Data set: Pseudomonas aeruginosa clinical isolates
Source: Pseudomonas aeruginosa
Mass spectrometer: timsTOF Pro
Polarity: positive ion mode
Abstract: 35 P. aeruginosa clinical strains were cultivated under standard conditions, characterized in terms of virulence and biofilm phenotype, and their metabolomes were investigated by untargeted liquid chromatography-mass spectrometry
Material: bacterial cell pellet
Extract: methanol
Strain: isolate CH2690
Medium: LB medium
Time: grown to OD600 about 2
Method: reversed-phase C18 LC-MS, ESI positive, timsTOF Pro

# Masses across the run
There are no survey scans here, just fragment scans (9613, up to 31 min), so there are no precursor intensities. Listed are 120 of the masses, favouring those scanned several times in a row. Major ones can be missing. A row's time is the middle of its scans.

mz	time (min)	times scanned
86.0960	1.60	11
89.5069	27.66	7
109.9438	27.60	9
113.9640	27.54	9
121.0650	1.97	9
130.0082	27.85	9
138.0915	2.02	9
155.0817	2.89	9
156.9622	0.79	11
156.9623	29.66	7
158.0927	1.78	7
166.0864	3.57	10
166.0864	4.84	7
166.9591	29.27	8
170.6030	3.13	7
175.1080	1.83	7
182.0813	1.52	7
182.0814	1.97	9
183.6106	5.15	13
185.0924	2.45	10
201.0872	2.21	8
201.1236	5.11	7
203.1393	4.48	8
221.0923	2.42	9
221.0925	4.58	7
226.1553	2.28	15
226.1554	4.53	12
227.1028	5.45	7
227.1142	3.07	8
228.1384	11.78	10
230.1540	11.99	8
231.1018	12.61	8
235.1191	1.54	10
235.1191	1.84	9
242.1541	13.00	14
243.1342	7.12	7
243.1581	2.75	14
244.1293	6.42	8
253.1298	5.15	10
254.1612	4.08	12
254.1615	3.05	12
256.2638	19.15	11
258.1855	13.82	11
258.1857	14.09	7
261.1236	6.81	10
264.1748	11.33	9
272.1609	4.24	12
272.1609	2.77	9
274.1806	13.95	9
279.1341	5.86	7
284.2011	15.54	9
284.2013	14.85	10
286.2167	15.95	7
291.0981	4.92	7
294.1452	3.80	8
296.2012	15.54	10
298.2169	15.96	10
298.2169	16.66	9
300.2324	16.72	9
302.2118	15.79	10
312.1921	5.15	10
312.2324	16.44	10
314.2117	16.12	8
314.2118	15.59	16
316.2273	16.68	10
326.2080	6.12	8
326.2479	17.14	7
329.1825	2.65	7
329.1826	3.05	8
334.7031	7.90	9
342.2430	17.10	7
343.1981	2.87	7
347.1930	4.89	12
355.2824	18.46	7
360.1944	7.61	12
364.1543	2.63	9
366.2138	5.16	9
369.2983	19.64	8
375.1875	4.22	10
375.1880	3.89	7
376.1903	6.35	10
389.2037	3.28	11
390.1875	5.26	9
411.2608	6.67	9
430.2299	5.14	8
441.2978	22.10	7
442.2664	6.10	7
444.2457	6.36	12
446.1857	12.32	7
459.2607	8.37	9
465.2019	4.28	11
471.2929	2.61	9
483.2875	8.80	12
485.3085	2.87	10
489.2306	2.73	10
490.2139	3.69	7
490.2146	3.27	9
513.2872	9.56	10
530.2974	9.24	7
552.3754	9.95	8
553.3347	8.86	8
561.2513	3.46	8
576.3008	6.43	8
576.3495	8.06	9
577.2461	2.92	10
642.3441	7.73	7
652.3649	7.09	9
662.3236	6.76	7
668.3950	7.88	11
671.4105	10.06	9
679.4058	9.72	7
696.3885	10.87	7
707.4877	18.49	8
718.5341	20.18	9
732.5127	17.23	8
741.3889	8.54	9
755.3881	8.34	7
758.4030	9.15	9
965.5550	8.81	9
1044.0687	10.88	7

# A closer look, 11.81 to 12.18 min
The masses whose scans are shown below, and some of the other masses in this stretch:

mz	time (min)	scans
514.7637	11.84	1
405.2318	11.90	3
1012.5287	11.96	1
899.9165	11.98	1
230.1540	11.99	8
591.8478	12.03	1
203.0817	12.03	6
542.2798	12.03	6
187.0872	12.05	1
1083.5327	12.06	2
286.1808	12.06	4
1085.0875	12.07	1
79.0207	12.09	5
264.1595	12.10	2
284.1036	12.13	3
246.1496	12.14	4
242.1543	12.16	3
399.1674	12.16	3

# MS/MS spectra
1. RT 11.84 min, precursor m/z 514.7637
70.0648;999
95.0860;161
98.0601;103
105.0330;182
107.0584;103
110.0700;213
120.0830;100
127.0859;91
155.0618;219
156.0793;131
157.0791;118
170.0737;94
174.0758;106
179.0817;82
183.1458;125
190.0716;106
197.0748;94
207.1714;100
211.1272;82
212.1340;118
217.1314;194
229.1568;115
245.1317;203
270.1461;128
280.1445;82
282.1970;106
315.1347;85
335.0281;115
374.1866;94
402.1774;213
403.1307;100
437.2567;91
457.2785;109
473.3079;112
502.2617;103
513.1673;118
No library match. No confident formula. Fragments with one fitting formula: 98.0601 C5H8NO+, 95.0860 C7H11+, 70.0648 C4H8N+. Possible markers: 70.0648 (proline immonium).

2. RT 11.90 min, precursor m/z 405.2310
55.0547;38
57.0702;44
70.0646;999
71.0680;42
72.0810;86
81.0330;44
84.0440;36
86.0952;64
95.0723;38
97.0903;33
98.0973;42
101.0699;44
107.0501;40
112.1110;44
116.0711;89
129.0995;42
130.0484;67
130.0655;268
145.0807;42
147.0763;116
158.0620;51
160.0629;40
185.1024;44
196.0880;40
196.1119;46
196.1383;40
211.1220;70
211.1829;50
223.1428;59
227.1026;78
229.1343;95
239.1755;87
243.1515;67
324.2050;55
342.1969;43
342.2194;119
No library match. No confident formula. Fragments with one fitting formula: 147.0763 C5H11N2O3+, 130.0655 C9H8N+, 116.0711 C5H10NO2+, 72.0810 C4H10N+, 70.0646 C4H8N+. Possible markers: 130.0655 (indole methylene), 70.0646 (proline immonium).

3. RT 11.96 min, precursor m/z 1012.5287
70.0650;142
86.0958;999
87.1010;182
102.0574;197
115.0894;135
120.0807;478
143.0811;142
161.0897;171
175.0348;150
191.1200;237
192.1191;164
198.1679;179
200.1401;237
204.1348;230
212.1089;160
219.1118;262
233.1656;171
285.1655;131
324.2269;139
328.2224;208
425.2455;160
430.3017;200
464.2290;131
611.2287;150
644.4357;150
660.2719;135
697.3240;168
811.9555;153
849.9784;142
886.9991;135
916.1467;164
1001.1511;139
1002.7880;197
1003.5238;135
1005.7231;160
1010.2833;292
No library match. No confident formula. Fragments with one fitting formula: 143.0811 C6H11N2O2+, 120.0807 C8H10N+, 70.0650 C4H8N+. Possible markers: 120.0807 (phenylalanine immonium).

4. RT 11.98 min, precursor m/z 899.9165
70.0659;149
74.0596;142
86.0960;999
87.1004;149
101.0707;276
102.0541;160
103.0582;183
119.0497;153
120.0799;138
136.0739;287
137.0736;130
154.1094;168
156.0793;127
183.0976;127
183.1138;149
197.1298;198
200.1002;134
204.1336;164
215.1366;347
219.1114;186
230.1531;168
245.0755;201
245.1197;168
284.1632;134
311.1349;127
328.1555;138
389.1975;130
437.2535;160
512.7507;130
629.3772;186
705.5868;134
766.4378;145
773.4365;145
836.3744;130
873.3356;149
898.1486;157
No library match. No confident formula. Fragments with one fitting formula: 101.0707 C4H9N2O+, 86.0960 C5H12N+, 74.0596 C3H8NO+. Possible markers: 86.0960 (leucine or isoleucine immonium).

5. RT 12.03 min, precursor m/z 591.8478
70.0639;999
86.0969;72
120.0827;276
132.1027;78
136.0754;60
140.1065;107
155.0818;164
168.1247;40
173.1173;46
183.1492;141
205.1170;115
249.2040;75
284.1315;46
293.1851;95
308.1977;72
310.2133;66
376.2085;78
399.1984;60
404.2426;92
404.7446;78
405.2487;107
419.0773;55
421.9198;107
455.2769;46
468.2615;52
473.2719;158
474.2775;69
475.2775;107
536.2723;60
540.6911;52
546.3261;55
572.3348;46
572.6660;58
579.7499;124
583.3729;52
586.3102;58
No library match. No confident formula. Fragments with one fitting formula: 155.0818 C7H11N2O2+, 132.1027 C6H14NO2+, 86.0969 C5H12N+.

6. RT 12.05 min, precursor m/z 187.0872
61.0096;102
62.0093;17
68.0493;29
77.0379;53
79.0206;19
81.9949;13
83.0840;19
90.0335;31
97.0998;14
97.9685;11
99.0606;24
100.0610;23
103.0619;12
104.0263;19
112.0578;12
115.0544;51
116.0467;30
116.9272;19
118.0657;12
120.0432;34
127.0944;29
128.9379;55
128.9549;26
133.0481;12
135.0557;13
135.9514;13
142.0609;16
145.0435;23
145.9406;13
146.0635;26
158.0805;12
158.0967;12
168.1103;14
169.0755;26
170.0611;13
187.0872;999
Best ion formula, uncertain: C11H11N2O+. This scan alone may not settle the call.

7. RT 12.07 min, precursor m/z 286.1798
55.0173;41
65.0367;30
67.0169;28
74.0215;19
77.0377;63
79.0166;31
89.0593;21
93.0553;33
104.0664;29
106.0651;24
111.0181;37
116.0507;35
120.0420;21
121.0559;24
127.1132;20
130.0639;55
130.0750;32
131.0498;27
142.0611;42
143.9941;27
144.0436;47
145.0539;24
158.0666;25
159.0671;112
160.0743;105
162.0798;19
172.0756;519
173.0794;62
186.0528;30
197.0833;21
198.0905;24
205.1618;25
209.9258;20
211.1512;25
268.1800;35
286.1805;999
C18H24NO2+; most likely C18H23NO2 as [M+H]+. No structure assigned. Confidence 0.83. Class: Quinolines and derivatives.

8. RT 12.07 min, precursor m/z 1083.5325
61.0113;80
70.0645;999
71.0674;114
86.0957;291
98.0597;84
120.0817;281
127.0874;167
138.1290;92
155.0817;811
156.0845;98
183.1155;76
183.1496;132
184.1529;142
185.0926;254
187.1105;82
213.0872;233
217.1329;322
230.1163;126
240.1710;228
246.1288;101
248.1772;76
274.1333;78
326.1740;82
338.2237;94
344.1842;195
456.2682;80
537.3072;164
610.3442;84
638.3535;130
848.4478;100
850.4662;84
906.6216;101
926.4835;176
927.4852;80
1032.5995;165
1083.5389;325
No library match. No confident formula. Fragments with one fitting formula: 155.0817 C7H11N2O2+, 127.0874 C6H11N2O+, 70.0645 C4H8N+. Possible markers: 70.0645 (proline immonium).

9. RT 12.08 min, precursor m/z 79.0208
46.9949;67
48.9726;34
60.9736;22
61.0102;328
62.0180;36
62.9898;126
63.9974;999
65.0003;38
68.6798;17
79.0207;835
[M+H]+ of C2H6OS, probably Dimethyl sulfoxide, C[S+](C)[O-]. Confidence 0.78.
Ranked candidates for C2H6OS [M+H]+: Dimethyl sulfoxide, C[S+](C)[O-], p=78%; something else, p=22%

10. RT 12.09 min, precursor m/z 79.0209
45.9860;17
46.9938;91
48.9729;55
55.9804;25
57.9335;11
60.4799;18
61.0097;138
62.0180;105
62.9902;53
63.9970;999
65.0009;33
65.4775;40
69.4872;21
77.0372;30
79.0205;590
Best ion formula, uncertain: C2H7OS+. The call may need more than this one scan. Confidence 0.63.
Ranked candidates for C2H6OS [M+H]+: Dimethyl sulfoxide, C[S+](C)[O-], p=22%; something else, p=78%

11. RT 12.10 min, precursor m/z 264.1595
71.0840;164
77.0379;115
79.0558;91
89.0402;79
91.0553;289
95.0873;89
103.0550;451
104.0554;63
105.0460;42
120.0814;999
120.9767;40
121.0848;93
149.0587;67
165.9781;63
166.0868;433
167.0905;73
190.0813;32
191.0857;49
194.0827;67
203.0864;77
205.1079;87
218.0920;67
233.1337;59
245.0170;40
C15H22NO3+; most likely C15H21NO3 as [M+H]+. No structure assigned. This scan alone may not settle the call. Confidence 0.88.
Ranked candidates for C15H21NO3 [M+H]+: 2-(4-methylpentanoylamino)-3-phenylpropanoic acid, CC(C)CCC(=O)NC(Cc1ccccc1)C(=O)O, p=34%; Phe-C6:0, CCCCCC(=O)NC(Cc1ccccc1)C(=O)O, p=7%; 2-(2-ethylbutanoylamino)-3-phenylpropanoic acid, CCC(CC)C(=O)NC(Cc1ccccc1)C(=O)O, p=3%; something else, p=56%

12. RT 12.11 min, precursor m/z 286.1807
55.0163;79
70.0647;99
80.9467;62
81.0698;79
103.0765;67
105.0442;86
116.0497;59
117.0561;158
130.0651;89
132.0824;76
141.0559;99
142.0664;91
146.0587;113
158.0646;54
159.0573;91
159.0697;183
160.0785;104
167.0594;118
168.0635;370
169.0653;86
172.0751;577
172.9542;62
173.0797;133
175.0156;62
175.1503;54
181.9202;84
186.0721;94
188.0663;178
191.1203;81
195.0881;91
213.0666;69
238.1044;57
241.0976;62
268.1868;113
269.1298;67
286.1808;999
Best ion formula, uncertain: C18H24NO2+.

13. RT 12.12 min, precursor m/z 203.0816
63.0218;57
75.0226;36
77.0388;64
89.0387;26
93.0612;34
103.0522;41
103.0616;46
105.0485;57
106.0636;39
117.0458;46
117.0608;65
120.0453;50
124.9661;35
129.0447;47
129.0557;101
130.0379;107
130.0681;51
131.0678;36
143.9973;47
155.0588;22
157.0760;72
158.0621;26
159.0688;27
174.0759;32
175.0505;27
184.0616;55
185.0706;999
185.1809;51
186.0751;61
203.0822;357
Tentatively Vasicinone, O=c1c2ccccc2nc2n1CCC2O (C11H10N2O2, [M+H]+). This scan alone may not settle the call. Confidence 0.57.
Ranked candidates for C11H10N2O2 [M+H]+: Vasicinone, O=c1c2ccccc2nc2n1CCC2O, p=57%; something else, p=43%

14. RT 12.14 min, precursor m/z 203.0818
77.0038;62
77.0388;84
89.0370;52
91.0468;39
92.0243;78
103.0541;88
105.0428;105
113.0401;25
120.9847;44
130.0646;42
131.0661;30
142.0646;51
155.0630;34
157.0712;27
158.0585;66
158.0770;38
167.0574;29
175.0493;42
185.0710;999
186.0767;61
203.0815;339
[M+H]+ of C11H10N2O2, probably Vasicinone, O=c1c2ccccc2nc2n1CCC2O. Confidence 0.83. Class: Diazanaphthalenes. This scan alone may not settle the call.
Ranked candidates for C11H10N2O2 [M+H]+: Vasicinone, O=c1c2ccccc2nc2n1CCC2O, p=83%; something else, p=17%

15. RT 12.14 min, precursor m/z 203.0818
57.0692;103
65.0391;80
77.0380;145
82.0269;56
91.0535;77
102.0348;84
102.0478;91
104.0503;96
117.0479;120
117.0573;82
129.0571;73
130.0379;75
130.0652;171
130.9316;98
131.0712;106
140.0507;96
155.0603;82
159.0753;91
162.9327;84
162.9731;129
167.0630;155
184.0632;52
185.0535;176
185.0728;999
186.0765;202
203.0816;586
Ion formula C11H11N2O2+; adduct and structure open.

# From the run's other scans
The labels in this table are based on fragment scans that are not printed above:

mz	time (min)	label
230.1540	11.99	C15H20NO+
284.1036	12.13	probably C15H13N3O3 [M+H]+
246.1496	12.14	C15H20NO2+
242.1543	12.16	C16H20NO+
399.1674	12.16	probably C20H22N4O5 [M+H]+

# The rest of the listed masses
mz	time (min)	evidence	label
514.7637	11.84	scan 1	unknown
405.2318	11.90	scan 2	unknown
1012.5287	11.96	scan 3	unknown
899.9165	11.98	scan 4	unknown
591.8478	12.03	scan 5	unknown
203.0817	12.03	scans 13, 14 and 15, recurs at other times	likely Vasicinone, C11H10N2O2 [M+H]+ (perhaps background, or a peak's tail)
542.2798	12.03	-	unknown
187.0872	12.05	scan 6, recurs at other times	tentatively C11H11N2O+ (perhaps background, or a peak's tail)
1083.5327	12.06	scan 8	unknown
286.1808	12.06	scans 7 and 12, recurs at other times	probably C18H23NO2 [M+H]+ (perhaps background, or a peak's tail)
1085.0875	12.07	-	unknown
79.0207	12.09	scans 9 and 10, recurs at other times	likely Dimethyl sulfoxide, C2H6OS [M+H]+, usually a lab contaminant (perhaps background, or a peak's tail)
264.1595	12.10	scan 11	probably C15H21NO3 [M+H]+